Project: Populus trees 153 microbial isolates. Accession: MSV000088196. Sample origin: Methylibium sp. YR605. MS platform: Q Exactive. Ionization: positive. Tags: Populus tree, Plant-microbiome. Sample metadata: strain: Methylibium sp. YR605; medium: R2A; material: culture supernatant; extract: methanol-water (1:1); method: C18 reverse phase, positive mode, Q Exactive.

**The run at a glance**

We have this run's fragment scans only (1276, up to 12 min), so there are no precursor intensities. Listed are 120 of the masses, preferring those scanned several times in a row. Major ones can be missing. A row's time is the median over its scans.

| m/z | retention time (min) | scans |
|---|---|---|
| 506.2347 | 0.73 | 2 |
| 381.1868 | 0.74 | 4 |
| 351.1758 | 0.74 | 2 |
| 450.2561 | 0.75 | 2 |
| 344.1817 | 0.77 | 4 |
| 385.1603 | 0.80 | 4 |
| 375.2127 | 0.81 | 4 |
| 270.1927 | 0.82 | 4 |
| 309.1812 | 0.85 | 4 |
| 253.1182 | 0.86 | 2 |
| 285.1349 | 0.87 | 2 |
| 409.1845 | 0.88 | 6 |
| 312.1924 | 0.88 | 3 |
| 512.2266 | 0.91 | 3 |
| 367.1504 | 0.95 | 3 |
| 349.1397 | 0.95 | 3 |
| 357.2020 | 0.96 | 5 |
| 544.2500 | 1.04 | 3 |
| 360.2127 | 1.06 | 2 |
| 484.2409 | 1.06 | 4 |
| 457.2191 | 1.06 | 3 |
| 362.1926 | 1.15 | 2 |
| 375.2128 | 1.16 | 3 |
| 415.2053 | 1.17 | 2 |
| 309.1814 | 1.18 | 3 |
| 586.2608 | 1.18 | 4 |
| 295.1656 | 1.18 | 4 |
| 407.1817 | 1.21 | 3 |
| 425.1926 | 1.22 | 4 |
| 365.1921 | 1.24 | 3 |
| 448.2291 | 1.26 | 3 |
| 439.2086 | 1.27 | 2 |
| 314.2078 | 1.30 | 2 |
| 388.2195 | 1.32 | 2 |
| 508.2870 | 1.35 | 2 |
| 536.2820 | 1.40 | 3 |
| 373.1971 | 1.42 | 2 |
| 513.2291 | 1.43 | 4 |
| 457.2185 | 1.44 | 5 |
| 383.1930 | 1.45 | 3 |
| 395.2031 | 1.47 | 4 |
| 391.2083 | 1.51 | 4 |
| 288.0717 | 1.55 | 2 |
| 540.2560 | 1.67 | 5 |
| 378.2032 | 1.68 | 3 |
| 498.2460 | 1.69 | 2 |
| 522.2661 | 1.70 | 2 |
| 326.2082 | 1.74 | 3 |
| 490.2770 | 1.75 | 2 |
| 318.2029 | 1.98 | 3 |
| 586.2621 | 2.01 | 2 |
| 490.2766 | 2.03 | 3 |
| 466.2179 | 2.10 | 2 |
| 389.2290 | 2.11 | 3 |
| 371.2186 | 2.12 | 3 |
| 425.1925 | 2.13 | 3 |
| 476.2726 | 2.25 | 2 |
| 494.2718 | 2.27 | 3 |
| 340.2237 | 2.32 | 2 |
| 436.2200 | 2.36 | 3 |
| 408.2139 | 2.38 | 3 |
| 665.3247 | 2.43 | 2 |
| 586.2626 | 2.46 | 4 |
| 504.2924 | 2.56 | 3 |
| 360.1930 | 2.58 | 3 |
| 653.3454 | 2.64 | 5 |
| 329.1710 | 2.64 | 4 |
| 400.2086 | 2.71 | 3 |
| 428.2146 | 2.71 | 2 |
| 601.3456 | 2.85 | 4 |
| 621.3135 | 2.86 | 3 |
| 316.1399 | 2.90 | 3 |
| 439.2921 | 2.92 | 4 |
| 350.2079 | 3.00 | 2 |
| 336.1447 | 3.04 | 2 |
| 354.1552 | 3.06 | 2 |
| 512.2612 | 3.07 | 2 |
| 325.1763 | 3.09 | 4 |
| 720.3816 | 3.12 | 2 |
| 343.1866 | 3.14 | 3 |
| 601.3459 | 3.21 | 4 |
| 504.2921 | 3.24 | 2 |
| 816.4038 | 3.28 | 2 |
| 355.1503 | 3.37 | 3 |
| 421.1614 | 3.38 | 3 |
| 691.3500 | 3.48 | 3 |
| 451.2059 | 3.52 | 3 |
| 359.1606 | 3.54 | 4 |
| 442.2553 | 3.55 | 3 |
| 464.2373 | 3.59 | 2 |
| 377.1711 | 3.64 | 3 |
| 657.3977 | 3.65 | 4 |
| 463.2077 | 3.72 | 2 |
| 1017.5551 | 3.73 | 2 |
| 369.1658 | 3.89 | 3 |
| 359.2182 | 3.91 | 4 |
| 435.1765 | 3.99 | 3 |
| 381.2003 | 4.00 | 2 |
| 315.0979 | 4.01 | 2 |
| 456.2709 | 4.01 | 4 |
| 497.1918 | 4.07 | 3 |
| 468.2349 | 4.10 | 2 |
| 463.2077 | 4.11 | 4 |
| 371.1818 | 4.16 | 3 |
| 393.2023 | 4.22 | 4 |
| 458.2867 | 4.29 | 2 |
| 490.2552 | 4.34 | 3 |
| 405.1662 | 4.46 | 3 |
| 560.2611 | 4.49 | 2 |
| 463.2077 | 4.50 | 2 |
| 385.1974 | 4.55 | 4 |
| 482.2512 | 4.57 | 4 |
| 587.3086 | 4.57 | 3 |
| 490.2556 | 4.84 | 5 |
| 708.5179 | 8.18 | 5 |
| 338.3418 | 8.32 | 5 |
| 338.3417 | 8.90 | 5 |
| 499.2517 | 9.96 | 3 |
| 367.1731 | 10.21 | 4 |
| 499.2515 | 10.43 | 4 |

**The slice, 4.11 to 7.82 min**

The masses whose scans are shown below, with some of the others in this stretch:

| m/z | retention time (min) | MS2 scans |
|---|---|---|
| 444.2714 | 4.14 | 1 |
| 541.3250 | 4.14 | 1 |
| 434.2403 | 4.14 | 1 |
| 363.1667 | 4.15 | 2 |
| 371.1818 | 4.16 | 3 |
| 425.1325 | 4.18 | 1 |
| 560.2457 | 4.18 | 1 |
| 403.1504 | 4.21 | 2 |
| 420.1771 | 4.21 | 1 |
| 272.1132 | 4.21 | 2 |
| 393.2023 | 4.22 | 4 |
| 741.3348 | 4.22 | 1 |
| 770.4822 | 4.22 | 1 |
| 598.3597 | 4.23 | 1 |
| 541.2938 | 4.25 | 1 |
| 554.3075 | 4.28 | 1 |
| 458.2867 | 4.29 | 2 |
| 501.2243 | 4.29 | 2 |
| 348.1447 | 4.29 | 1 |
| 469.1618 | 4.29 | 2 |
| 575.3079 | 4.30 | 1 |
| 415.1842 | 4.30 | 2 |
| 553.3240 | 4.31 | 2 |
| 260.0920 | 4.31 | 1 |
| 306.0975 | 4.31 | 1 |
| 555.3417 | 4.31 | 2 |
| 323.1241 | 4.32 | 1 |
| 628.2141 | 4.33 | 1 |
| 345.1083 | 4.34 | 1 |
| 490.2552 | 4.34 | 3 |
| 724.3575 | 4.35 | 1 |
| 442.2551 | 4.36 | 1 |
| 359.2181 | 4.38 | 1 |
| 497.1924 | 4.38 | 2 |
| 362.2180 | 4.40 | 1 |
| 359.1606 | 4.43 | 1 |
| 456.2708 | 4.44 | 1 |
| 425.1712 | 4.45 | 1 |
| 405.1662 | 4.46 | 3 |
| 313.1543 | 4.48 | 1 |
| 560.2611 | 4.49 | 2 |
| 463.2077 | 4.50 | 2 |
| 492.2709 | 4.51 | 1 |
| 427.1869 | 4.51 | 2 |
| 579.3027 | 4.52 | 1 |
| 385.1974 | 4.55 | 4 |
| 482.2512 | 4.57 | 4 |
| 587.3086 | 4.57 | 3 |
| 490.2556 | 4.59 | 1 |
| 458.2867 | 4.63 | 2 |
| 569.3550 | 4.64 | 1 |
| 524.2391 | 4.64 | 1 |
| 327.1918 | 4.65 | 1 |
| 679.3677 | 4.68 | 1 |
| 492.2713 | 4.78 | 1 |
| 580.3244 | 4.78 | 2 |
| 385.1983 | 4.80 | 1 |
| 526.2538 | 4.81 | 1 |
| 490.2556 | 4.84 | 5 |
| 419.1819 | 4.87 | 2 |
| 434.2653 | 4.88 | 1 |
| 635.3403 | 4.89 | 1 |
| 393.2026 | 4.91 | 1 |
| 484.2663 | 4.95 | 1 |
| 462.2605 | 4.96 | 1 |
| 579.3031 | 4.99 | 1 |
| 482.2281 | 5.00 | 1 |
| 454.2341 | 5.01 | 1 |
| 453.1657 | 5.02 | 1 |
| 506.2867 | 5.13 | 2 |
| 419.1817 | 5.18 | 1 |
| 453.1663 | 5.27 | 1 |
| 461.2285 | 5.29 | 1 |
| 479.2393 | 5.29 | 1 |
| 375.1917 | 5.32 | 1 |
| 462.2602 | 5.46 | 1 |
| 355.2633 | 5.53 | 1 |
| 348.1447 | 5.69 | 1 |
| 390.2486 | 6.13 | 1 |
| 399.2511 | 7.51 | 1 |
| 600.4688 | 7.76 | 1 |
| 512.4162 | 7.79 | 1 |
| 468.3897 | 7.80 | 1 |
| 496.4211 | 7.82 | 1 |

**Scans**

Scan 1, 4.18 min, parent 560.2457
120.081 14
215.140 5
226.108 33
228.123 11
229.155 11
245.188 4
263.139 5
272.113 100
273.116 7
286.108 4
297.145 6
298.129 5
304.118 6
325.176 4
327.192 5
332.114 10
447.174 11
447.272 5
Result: Ion formula probably C24H38N3O12+. Another ion of the same compound would help confirm this. Estimated probability 0.67.
Fragment ions:
- 215.140 C10H19N2O3+
- 226.108 C11H16NO4+
- 228.123 C11H18NO4+
- 229.155 C11H21N2O3+
- 263.139 C14H19N2O3+
- 272.113 C12H18NO6+
- 297.145 C14H21N2O5+
- 298.129 C14H20NO6+
- 304.118 C16H18NO5+
- 325.176 C16H25N2O5+
- 327.192 C16H27N2O5+
- 447.174 C19H29NO11+•

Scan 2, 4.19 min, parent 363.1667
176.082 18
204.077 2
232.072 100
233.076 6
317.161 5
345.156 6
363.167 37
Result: Ion formula probably C17H23N4O5+. Estimated probability 0.69.
Fragment ions:
- 176.082 C9H10N3O+
- 232.072 C11H10N3O3+
- 317.161 C16H21N4O3+ (loss of CH2O2)
- 345.156 C17H21N4O4+ (loss of H2O)
- 363.167 C17H23N4O5+ (precursor)

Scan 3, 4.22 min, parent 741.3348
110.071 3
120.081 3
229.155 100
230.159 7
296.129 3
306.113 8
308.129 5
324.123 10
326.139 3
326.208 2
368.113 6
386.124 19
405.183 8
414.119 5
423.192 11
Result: Candidate ion formulas, none certain: C37H49N4O12+, score 0.11. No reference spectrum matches.

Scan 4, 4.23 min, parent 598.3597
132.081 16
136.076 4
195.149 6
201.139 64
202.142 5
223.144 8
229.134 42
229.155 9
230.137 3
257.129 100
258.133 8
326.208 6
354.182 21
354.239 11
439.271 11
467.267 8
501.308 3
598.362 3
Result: C32H48N5O6+; most likely C32H47N5O6 as [M+H]+. No structure assigned. Estimated probability 0.78. Likely class: Carboxylic acids and derivatives.
Fragment ions:
- 132.081 C9H10N+
- 136.076 C8H10NO+
- 195.149 C11H19N2O+
- 201.139 C13H17N2+
- 223.144 C12H19N2O2+
- 229.134 C14H17N2O+
- 229.155 C11H21N2O3+
- 257.129 C15H17N2O2+
- 326.208 C16H28N3O4+
- 354.182 C20H24N3O3+
- 354.239 C18H32N3O4+
- 439.271 C25H35N4O3+
- 467.267 C26H35N4O4+
- 598.362 C32H48N5O6+ (precursor)

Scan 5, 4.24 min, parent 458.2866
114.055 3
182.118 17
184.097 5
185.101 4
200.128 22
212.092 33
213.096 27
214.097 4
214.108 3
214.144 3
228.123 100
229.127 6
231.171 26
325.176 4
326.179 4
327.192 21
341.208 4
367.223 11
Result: C22H40N3O7+; most likely C22H39N3O7 as [M+H]+. No structure assigned. Estimated probability 0.85. Likely class: Carboxylic acids and derivatives.
Fragment ions:
- 182.118 C10H16NO2+
- 184.097 C9H14NO3+
- 200.128 C10H18NO3+
- 212.092 C10H14NO4+
- 228.123 C11H18NO4+
- 231.171 C11H23N2O3+
- 327.192 C16H27N2O5+
- 341.208 C17H29N2O5+
- 367.223 C19H31N2O5+ (loss of C3H9NO2)

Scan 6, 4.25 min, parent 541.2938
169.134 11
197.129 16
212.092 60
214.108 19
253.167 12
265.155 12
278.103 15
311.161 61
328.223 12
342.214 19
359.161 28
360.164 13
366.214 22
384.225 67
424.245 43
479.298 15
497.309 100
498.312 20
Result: Fragments with one fitting formula: 169.134 C9H17N2O+. No formula scored well. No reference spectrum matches.

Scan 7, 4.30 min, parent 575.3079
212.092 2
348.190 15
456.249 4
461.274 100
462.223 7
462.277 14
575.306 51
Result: Ion formula probably C27H44N4NaO8+. Another ion of the same compound would help confirm this. Estimated probability 0.59.
Fragment ions:
- 348.190 C16H27N3NaO4+
- 461.274 C22H38N4NaO5+
- 575.306 C27H44N4NaO8+ (precursor)

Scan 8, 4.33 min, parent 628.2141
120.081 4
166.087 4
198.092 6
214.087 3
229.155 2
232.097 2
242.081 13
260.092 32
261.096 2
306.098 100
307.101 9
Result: Candidate ion formulas, none certain: C30H34N3O12+, score 0.13. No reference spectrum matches.

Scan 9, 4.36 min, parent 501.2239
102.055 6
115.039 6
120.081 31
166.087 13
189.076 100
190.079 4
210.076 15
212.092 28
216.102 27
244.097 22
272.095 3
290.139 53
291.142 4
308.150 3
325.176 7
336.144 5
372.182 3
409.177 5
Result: Fragments with one fitting formula: 115.039 C5H7O3+, 102.055 C4H8NO2+. Candidate ion formulas, none certain: C26H33N2O8+, score 0.37. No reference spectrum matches.

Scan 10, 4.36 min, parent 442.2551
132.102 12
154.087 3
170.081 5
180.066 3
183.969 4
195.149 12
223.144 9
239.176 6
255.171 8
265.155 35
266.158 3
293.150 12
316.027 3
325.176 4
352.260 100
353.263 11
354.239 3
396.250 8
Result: Ion formula probably C21H36N3O7+. Estimated probability 0.82.
Fragment ions:
- 132.102 C6H14NO2+
- 170.081 C8H12NO3+
- 195.149 C11H19N2O+
- 223.144 C12H19N2O2+
- 239.176 C13H23N2O2+
- 255.171 C13H23N2O3+
- 265.155 C14H21N2O3+
- 293.150 C15H21N2O4+
- 352.260 C19H34N3O3+ (loss of C2H2O4)
- 396.250 C20H34N3O5+ (loss of CH2O2)

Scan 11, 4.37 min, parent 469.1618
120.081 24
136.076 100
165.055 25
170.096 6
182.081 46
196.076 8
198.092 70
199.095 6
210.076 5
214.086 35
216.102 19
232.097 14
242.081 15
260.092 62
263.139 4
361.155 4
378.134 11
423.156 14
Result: Ion formula probably C24H25N2O8+. Estimated probability 0.65.
Fragment ions:
- 136.076 C8H10NO+
- 165.055 C9H9O3+
- 170.096 C12H12N+
- 182.081 C9H12NO3+
- 196.076 C13H10NO+
- 198.092 C13H12NO+
- 210.076 C10H12NO4+
- 214.086 C13H12NO2+
- 216.102 C13H14NO2+
- 232.097 C13H14NO3+
- 242.081 C14H12NO3+
- 260.092 C14H14NO4+
- 361.155 C22H21N2O3+
- 378.134 C22H20NO5+ (loss of C2H5NO3)
- 423.156 C23H23N2O6+ (loss of CH2O2)

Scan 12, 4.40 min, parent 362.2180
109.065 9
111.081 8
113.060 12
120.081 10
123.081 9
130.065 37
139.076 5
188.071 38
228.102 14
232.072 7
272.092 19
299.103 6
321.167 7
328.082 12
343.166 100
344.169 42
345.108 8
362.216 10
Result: Ion formula probably C17H32NO7+. This scan alone may not settle the call. Much of the strong signal is not assigned to this ion.

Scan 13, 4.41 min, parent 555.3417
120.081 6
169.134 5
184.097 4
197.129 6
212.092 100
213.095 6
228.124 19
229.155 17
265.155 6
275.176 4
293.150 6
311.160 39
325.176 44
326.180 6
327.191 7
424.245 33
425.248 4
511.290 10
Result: Ion formula probably C27H47N4O8+. This scan alone may not settle the call. Estimated probability 0.59.
Fragment ions:
- 169.134 C9H17N2O+
- 184.097 C9H14NO3+
- 197.129 C10H17N2O2+
- 212.092 C10H14NO4+
- 228.124 C11H18NO4+
- 229.155 C11H21N2O3+
- 265.155 C14H21N2O3+
- 275.176 C16H23N2O2+
- 293.150 C15H21N2O4+
- 311.160 C15H23N2O5+
- 325.176 C16H25N2O5+
- 327.191 C16H27N2O5+
- 424.245 C21H34N3O6+

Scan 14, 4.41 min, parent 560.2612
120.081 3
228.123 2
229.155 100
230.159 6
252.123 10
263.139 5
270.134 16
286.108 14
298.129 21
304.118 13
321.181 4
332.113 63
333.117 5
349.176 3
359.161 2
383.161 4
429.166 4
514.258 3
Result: C28H38N3O9+; most likely C28H37N3O9 as [M+H]+. No structure assigned. Estimated probability 0.90. Likely class: Carboxylic acids and derivatives.
Fragment ions:
- 229.155 C11H21N2O3+
- 252.123 C13H18NO4+
- 263.139 C14H19N2O3+
- 270.134 C13H20NO5+
- 286.108 C16H16NO4+
- 298.129 C14H20NO6+
- 304.118 C16H18NO5+
- 332.113 C17H18NO6+
- 429.166 C22H25N2O7+

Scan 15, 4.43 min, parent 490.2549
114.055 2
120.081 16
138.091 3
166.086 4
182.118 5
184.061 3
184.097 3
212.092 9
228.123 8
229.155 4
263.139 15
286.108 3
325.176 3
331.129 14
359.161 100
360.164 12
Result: C25H36N3O7+; most likely C25H35N3O7 as [M+H]+. No structure assigned. Estimated probability 0.87.
Fragment ions:
- 182.118 C10H16NO2+
- 212.092 C10H14NO4+
- 228.123 C11H18NO4+
- 263.139 C14H19N2O3+
- 331.129 C17H19N2O5+
- 359.161 C19H23N2O5+

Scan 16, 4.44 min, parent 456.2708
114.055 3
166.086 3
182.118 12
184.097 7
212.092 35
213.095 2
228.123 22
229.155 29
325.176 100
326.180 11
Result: C22H38N3O7+; most likely C22H37N3O7 as [M+H]+. No structure assigned. Estimated probability 0.89. Likely class: Carboxylic acids and derivatives.
Fragment ions:
- 182.118 C10H16NO2+
- 184.097 C9H14NO3+
- 212.092 C10H14NO4+
- 228.123 C11H18NO4+
- 229.155 C11H21N2O3+
- 325.176 C16H25N2O5+

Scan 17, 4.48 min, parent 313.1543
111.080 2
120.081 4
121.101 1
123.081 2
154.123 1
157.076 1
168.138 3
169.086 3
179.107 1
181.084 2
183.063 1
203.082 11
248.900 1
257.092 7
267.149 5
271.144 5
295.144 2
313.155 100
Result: C18H21N2O3+; most likely C18H20N2O3 as [M+H]+. No structure assigned. Estimated probability 0.81.
Fragment ions:
- 111.080 C7H11O+
- 121.101 C9H13+
- 123.081 C8H11O+
- 154.123 C9H16NO+
- 157.076 C10H9N2+
- 169.086 C9H13O3+
- 179.107 C11H15O2+
- 203.082 C11H11N2O2+
- 257.092 C14H13N2O3+ (loss of C4H8)
- 267.149 C17H19N2O+ (loss of CH2O2)
- 271.144 C16H19N2O2+ (loss of C2H2O)
- 295.144 C18H19N2O2+ (loss of H2O)
- 313.155 C18H21N2O3+ (precursor)

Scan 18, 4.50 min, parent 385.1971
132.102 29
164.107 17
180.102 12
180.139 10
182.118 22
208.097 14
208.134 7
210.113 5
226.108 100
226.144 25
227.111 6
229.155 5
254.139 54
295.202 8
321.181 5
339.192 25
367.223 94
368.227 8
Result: C18H29N2O7+; most likely C18H28N2O7 as [M+H]+. No structure assigned. Estimated probability 0.84. Likely class: Carboxylic acids and derivatives.
Fragment ions:
- 132.102 C6H14NO2+
- 164.107 C10H14NO+
- 180.102 C10H14NO2+
- 180.139 C11H18NO+
- 182.118 C10H16NO2+
- 208.097 C11H14NO3+
- 208.134 C12H18NO2+
- 210.113 C11H16NO3+
- 226.108 C11H16NO4+
- 226.144 C12H20NO3+
- 229.155 C11H21N2O3+
- 254.139 C13H20NO4+
- 295.202 C16H27N2O3+ (loss of C2H2O4)
- 321.181 C17H25N2O4+ (loss of CH2O2 + H2O)
- 339.192 C17H27N2O5+ (loss of CH2O2)

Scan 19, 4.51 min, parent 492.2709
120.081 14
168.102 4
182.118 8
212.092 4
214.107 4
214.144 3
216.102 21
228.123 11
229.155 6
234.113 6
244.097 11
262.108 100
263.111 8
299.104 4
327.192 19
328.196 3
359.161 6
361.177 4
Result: Candidate ion formulas, none certain: C25H38N3O7+, score 0.46. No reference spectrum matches.

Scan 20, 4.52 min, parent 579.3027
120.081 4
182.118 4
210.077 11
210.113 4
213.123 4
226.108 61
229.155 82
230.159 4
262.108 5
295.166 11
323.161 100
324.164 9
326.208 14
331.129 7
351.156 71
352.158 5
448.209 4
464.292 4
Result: C28H43N4O9+; most likely C28H42N4O9 as [M+H]+. No structure assigned. Estimated probability 0.77.
Fragment ions:
- 210.077 C10H12NO4+
- 213.123 C10H17N2O3+
- 226.108 C11H16NO4+
- 229.155 C11H21N2O3+
- 262.108 C14H16NO4+
- 295.166 C15H23N2O4+
- 323.161 C16H23N2O5+
- 326.208 C16H28N3O4+
- 331.129 C17H19N2O5+
- 351.156 C17H23N2O6+

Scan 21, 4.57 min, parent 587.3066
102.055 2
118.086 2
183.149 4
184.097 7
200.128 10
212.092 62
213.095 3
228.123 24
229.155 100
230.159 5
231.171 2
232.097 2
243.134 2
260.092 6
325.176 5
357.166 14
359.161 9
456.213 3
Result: Candidate ion formulas, none certain: C30H43N4O8+, score 0.12. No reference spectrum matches.

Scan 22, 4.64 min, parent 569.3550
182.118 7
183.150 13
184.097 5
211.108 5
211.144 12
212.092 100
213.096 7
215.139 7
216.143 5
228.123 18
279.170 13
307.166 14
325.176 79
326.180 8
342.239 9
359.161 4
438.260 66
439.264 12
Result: Candidate ion formulas, none certain: C28H49N4O8+, score 0.29. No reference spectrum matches.

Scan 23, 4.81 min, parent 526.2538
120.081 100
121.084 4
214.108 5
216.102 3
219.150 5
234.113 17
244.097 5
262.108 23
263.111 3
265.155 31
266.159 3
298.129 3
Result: C28H36N3O7+; most likely C28H35N3O7 as [M+H]+. No structure assigned. Estimated probability 0.79. Likely class: Carboxylic acids and derivatives.
Fragment ions:
- 214.108 C10H16NO4+
- 219.150 C13H19N2O+
- 234.113 C13H16NO3+
- 244.097 C14H14NO3+
- 262.108 C14H16NO4+
- 265.155 C14H21N2O3+
Chance of each structure for C28H35N3O7 [M+H]+:
- CC(C)C(NC(=O)C(Cc1ccccc1)NC(=O)C(Cc1ccccc1)NC(=O)CCCC(=O)O)C(=O)O (in silico) 0.10
- not listed 0.90

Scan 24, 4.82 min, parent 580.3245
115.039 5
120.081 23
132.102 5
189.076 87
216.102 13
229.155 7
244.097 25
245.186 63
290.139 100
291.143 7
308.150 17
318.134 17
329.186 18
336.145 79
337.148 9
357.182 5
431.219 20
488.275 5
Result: Candidate ion formulas, none certain: C29H46N3O9+, score 0.09. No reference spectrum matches.

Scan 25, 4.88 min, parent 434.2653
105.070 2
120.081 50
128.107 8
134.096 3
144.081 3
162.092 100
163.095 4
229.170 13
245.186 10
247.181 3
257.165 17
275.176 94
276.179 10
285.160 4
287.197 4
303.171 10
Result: C23H36N3O5+; most likely C23H35N3O5 as [M+H]+. No structure assigned. Estimated probability 0.99.
Fragment ions:
- 128.107 C7H14NO+
- 162.092 C10H12NO+
- 229.170 C15H21N2+
- 245.186 C12H25N2O3+
- 257.165 C16H21N2O+
- 275.176 C16H23N2O2+
- 287.197 C14H27N2O4+
- 303.171 C17H23N2O3+

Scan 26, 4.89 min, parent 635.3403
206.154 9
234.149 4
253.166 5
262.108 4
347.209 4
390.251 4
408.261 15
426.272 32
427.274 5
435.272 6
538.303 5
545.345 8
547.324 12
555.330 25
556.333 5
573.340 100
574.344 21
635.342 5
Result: No formula scored well. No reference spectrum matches.

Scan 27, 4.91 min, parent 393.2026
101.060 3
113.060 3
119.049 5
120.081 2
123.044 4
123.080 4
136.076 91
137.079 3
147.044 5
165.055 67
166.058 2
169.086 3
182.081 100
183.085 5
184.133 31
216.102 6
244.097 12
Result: C20H29N2O6+; most likely C20H28N2O6 as [M+H]+. No structure assigned. Estimated probability 0.89. Likely class: Carboxylic acids and derivatives.
Fragment ions:
- 119.049 C8H7O+
- 123.044 C7H7O2+
- 136.076 C8H10NO+
- 147.044 C9H7O2+
- 165.055 C9H9O3+
- 182.081 C9H12NO3+
- 184.133 C10H18NO2+
- 216.102 C13H14NO2+
- 244.097 C14H14NO3+

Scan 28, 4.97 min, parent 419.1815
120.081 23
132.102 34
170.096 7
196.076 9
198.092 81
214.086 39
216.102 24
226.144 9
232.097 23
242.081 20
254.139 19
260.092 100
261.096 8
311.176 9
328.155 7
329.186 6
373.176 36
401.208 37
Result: C21H27N2O7+; most likely C21H26N2O7 as [M+H]+. No structure assigned. Estimated probability 0.87. Likely class: Carboxylic acids and derivatives.
Fragment ions:
- 132.102 C6H14NO2+
- 170.096 C12H12N+
- 196.076 C13H10NO+
- 198.092 C13H12NO+
- 214.086 C13H12NO2+
- 216.102 C13H14NO2+
- 226.144 C12H20NO3+
- 232.097 C13H14NO3+
- 242.081 C14H12NO3+
- 254.139 C13H20NO4+
- 260.092 C14H14NO4+
- 311.176 C19H23N2O2+
- 328.155 C19H22NO4+ (loss of C2H5NO3)
- 329.186 C19H25N2O3+ (loss of C2H2O4)
- 373.176 C20H25N2O5+ (loss of CH2O2)

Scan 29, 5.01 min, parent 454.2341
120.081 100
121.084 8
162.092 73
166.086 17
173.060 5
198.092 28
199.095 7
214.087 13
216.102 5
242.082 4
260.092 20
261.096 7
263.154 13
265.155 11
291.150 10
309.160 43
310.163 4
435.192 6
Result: C25H32N3O5+; most likely C25H31N3O5 as [M+H]+. No structure assigned. Estimated probability 0.92. Likely class: Carboxylic acids and derivatives.
Fragment ions:
- 162.092 C10H12NO+
- 166.086 C9H12NO2+
- 173.060 C11H9O2+
- 198.092 C13H12NO+
- 214.087 C13H12NO2+
- 216.102 C13H14NO2+
- 242.082 C14H12NO3+
- 260.092 C14H14NO4+
- 263.154 C18H19N2+
- 265.155 C14H21N2O3+
- 291.150 C19H19N2O+
- 309.160 C19H21N2O2+
Chance of each structure for C25H31N3O5 [M+H]+:
- CC(C)C(NC(=O)C(Cc1ccccc1)NC(=O)C(Cc1ccccc1)NCC=O)C(=O)O (in silico) 0.13
- CC(=O)NC(Cc1ccccc1)C(=O)NC(Cc1ccccc1)C(=O)NC(C(=O)O)C(C)C (in silico) 0.04
- not listed 0.83

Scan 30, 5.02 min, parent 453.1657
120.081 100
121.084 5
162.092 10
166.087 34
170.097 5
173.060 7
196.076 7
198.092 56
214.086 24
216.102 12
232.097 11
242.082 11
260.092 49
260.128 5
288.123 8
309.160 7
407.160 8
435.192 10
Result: C24H25N2O7+; most likely C24H24N2O7 as [M+H]+. No structure assigned. Estimated probability 0.93. Likely class: Carboxylic acids and derivatives.
Fragment ions:
- 162.092 C10H12NO+
- 166.087 C9H12NO2+
- 170.097 C12H12N+
- 173.060 C11H9O2+
- 196.076 C13H10NO+
- 198.092 C13H12NO+
- 214.086 C13H12NO2+
- 216.102 C13H14NO2+
- 232.097 C13H14NO3+
- 242.082 C14H12NO3+
- 260.092 C14H14NO4+
- 260.128 C15H18NO3+
- 288.123 C16H18NO4+
- 309.160 C19H21N2O2+
- 407.160 C23H23N2O5+ (loss of CH2O2)

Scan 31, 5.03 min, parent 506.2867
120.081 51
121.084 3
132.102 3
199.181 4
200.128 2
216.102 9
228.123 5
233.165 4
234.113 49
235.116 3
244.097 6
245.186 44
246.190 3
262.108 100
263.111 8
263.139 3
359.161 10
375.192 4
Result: C26H40N3O7+; most likely C26H39N3O7 as [M+H]+. No structure assigned. Estimated probability 0.91. Likely class: Polypeptides.
Fragment ions:
- 216.102 C13H14NO2+
- 228.123 C11H18NO4+
- 234.113 C13H16NO3+
- 244.097 C14H14NO3+
- 245.186 C12H25N2O3+
- 262.108 C14H16NO4+
- 359.161 C19H23N2O5+

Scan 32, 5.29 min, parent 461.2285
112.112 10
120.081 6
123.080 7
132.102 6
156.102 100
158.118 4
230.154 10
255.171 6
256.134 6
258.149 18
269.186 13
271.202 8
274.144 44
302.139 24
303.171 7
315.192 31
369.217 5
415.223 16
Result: C24H33N2O7+; most likely C24H32N2O7 as [M+H]+. No structure assigned. Estimated probability 0.97. Likely class: Carboxylic acids and derivatives.
Fragment ions:
- 112.112 C7H14N+
- 123.080 C8H11O+
- 132.102 C6H14NO2+
- 156.102 C8H14NO2+
- 158.118 C8H16NO2+
- 230.154 C15H20NO+
- 255.171 C13H23N2O3+
- 256.134 C16H18NO2+
- 258.149 C16H20NO2+
- 269.186 C14H25N2O3+
- 271.202 C14H27N2O3+
- 274.144 C16H20NO3+
- 302.139 C17H20NO4+
- 303.171 C17H23N2O3+
- 315.192 C15H27N2O5+
- 369.217 C22H29N2O3+ (loss of C2H4O4)
- 415.223 C23H31N2O5+ (loss of CH2O2)

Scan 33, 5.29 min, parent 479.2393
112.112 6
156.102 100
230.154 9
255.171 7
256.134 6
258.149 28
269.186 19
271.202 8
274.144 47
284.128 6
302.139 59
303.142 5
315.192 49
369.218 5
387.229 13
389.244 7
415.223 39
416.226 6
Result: C24H35N2O8+; most likely C24H34N2O8 as [M+H]+. No structure assigned. Estimated probability 0.96. Likely class: Carboxylic acids and derivatives.
Fragment ions:
- 112.112 C7H14N+
- 156.102 C8H14NO2+
- 230.154 C15H20NO+
- 255.171 C13H23N2O3+
- 256.134 C16H18NO2+
- 258.149 C16H20NO2+
- 269.186 C14H25N2O3+
- 271.202 C14H27N2O3+
- 274.144 C16H20NO3+
- 284.128 C17H18NO3+
- 302.139 C17H20NO4+
- 315.192 C15H27N2O5+
- 369.218 C22H29N2O3+
- 387.229 C22H31N2O4+ (loss of C2H4O4)
- 389.244 C22H33N2O4+ (loss of C2H2O4)
- 415.223 C23H31N2O5+ (loss of CH2O2 + H2O)

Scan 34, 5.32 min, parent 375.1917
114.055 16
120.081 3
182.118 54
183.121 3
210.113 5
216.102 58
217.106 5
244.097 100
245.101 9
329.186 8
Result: C20H27N2O5+; most likely C20H26N2O5 as [M+H]+. No structure assigned. Estimated probability 0.80. Likely class: Carboxylic acids and derivatives.
Fragment ions:
- 114.055 C5H8NO2+
- 182.118 C10H16NO2+
- 210.113 C11H16NO3+
- 216.102 C13H14NO2+
- 244.097 C14H14NO3+
- 329.186 C19H25N2O3+ (loss of CH2O2)

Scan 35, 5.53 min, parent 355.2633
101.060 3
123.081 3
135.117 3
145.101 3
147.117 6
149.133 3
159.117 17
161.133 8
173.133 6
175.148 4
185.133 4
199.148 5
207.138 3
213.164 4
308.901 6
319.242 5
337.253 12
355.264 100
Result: Composition C24H35O2+; not identified further. Estimated probability 1.00. Likely class: Steroids and steroid derivatives.
Fragment ions:
- 101.060 C5H9O2+
- 123.081 C8H11O+
- 135.117 C10H15+
- 145.101 C11H13+
- 147.117 C11H15+
- 149.133 C11H17+
- 159.117 C12H15+
- 161.133 C12H17+
- 173.133 C13H17+
- 175.148 C13H19+
- 185.133 C14H17+
- 199.148 C15H19+
- 207.138 C13H19O2+
- 213.164 C16H21+
- 319.242 C24H31+ (loss of 2 H2O)
- 337.253 C24H33O+ (loss of H2O)
- 355.264 C24H35O2+ (precursor)

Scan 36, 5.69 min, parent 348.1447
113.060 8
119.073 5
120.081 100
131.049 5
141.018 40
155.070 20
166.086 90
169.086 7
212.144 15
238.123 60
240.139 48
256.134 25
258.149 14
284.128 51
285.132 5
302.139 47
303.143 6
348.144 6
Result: C18H22NO6+; most likely C18H21NO6 as [M+H]+. No structure assigned. Estimated probability 0.99. Likely class: Carboxylic acids and derivatives.
Fragment ions:
- 113.060 C6H9O2+
- 131.049 C9H7O+
- 141.018 C6H5O4+
- 155.070 C8H11O3+
- 166.086 C9H12NO2+
- 169.086 C9H13O3+
- 212.144 C15H18N+
- 238.123 C16H16NO+
- 240.139 C16H18NO+
- 256.134 C16H18NO2+ (loss of C2H4O4)
- 258.149 C16H20NO2+ (loss of C2H2O4)
- 284.128 C17H18NO3+ (loss of CH2O2 + H2O)
- 302.139 C17H20NO4+ (loss of CH2O2)
- 348.144 C18H22NO6+ (precursor)

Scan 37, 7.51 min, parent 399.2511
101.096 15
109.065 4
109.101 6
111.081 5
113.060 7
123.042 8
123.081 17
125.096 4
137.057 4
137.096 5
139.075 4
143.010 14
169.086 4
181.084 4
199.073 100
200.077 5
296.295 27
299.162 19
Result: Tri(butoxyethyl)phosphate, CCCCOCCOP(=O)(OCCOCCCC)OCCOCCCC; C18H39O7P, [M+H]+. No standard was run. Estimated probability 0.90. Likely class: Organic phosphoric acids and derivatives.
Fragment ions:
- 101.096 C6H13O+ from *CCOCCCC
- 109.065 C7H9O+
- 109.101 C8H13+
- 111.081 C7H11O+
- 113.060 C6H9O2+
- 123.081 C8H11O+
- 125.096 C8H13O+
- 137.096 C9H13O+
- 139.075 C8H11O2+
- 143.010 C2H8O5P+
- 169.086 C9H13O3+
- 199.073 C6H16O5P+
- 299.162 C12H28O6P+ from *OP(=O)(OCCOCCCC)OCCOCCCC
Chance of each structure for C18H39O7P [M+H]+:
- Tri(butoxyethyl)phosphate, CCCCOCCOP(=O)(OCCOCCCC)OCCOCCCC 0.90
- not listed 0.10

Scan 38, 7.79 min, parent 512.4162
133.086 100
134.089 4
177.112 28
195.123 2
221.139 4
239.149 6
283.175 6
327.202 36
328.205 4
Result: C26H58NO8+; most likely C26H54O8 as [M+NH4]+. No structure assigned. Estimated probability 0.96. Likely class: Organooxygen compounds.
Fragment ions:
- 133.086 C6H13O3+
- 177.112 C8H17O4+
- 239.149 C10H23O6+
- 283.175 C12H27O7+
- 327.202 C14H31O8+
Chance of each structure for C26H54O8 [M+NH4]+:
- Dodecylheptaglycol, CCCCCCCCCCCCOCCOCCOCCOCCOCCOCCOCCO 0.38
- CCCCCCCCCCC(C)OCCOCCOCCOCCOCCOCCOCCO (in silico) 0.04
- CCCCCCCC(CCCC)OCCOCCOCCOCCOCCOCCOCCO 0.04
- not listed 0.54

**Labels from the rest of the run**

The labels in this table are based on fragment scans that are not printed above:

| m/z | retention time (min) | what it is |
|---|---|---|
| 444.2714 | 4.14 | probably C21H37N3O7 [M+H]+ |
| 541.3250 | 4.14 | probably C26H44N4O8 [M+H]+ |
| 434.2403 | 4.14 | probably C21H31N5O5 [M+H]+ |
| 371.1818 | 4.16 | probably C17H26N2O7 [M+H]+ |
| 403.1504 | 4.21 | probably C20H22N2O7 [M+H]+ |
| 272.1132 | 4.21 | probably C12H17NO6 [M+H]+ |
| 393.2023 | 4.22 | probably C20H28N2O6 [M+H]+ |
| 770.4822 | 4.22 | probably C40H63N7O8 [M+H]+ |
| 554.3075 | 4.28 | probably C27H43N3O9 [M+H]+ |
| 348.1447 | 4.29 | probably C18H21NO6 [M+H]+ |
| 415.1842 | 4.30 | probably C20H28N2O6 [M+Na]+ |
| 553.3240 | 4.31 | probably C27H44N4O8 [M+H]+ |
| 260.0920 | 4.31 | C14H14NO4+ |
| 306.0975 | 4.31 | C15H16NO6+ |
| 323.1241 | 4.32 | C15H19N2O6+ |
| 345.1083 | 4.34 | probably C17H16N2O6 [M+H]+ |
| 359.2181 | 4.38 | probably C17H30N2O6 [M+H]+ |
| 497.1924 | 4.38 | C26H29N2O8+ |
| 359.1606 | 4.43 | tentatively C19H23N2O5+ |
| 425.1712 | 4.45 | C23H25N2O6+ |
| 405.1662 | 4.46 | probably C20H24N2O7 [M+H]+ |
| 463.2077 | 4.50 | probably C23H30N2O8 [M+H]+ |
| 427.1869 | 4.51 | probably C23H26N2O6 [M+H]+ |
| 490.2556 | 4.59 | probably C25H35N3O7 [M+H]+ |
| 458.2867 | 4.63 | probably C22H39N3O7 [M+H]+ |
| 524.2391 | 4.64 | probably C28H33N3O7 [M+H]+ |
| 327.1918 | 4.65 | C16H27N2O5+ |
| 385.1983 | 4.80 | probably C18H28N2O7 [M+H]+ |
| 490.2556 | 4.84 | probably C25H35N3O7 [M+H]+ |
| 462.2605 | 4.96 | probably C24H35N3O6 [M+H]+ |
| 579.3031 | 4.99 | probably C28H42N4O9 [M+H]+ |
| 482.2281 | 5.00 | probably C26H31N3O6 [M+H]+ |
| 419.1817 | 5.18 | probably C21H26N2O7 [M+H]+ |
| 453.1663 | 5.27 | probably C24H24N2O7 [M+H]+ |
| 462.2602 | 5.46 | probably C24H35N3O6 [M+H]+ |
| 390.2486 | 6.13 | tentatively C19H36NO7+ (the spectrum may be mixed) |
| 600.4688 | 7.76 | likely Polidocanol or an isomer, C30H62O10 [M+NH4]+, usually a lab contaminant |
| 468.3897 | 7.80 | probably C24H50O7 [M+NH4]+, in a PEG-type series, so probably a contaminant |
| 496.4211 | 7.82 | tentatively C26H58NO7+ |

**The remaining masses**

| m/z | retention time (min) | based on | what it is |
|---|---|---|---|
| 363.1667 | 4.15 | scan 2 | tentatively C17H23N4O5+ |
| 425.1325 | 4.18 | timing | probably [M+Na]+ of the molecule that gives 403.1504 (C20H22N2O7) |
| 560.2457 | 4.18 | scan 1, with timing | probably [2M+NH4]+ of the molecule that gives 272.1132 (C12H17NO6) |
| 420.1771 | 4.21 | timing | probably [M+NH4]+ of the molecule that gives 403.1504 (C20H22N2O7) |
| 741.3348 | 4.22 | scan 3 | no label |
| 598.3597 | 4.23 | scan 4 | probably C32H47N5O6 [M+H]+ |
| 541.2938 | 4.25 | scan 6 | no label |
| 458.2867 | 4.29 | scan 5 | probably C22H39N3O7 [M+H]+ |
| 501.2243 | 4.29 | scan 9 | no label |
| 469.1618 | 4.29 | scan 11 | tentatively C24H25N2O8+ |
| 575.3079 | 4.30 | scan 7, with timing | probably [M+Na]+ of the molecule that gives 553.3240 (C27H44N4O8) |
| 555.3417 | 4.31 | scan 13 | tentatively C27H47N4O8+ |
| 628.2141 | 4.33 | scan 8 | no label |
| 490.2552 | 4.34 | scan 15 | probably C25H35N3O7 [M+H]+ |
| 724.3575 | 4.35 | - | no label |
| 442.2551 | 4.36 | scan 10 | tentatively C21H36N3O7+ |
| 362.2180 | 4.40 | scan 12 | tentatively C17H32NO7+ (the spectrum may be mixed) |
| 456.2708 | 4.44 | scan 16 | probably C22H37N3O7 [M+H]+ |
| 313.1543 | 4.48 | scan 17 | probably C18H20N2O3 [M+H]+ |
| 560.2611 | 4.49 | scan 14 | probably C28H37N3O9 [M+H]+ |
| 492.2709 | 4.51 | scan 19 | no label |
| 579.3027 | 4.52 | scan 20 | probably C28H42N4O9 [M+H]+ |
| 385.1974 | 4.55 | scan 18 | probably C18H28N2O7 [M+H]+ |
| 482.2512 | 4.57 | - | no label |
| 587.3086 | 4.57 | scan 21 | no label |
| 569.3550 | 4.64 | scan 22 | no label |
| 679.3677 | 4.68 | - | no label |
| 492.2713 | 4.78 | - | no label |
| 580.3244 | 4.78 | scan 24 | no label |
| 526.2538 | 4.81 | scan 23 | probably C28H35N3O7 [M+H]+ |
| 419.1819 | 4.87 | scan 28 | probably C21H26N2O7 [M+H]+ |
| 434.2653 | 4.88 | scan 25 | probably C23H35N3O5 [M+H]+ |
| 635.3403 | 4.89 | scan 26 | no label |
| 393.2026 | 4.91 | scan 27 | probably C20H28N2O6 [M+H]+ |
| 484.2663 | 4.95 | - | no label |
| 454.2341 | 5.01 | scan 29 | probably C25H31N3O5 [M+H]+ |
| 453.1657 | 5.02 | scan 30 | probably C24H24N2O7 [M+H]+ |
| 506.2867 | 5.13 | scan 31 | probably C26H39N3O7 [M+H]+ |
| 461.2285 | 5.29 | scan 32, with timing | probably [M+H-H2O]+ of the molecule that gives 479.2393 (C24H34N2O8) |
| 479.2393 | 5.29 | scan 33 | probably C24H34N2O8 [M+H]+ |
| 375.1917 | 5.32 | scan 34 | probably C20H26N2O5 [M+H]+ |
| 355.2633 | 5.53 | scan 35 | C24H35O2+ |
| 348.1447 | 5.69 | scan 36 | probably C18H21NO6 [M+H]+ |
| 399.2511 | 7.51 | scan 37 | Tri(butoxyethyl)phosphate, C18H39O7P [M+H]+, usually a lab contaminant |
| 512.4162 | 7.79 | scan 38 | probably C26H54O8 [M+NH4]+, in a PEG-type series, so probably a contaminant |

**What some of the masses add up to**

- At 4.21 min, 3 masses probably come from one molecule, C20H22N2O7: 403.1504 [M+H]+, 425.1325 [M+Na]+ and 420.1771 [M+NH4]+.
- At 4.21 min, 2 masses probably come from one molecule, C12H17NO6: 272.1132 [M+H]+ and 560.2457 [2M+NH4]+.
- At 4.31 min, 2 masses probably come from one molecule, C27H44N4O8: 553.3240 [M+H]+ and 575.3079 [M+Na]+.
- At 5.29 min, 2 masses probably come from one molecule, C24H34N2O8: 479.2393 [M+H]+ and 461.2285 [M+H-H2O]+.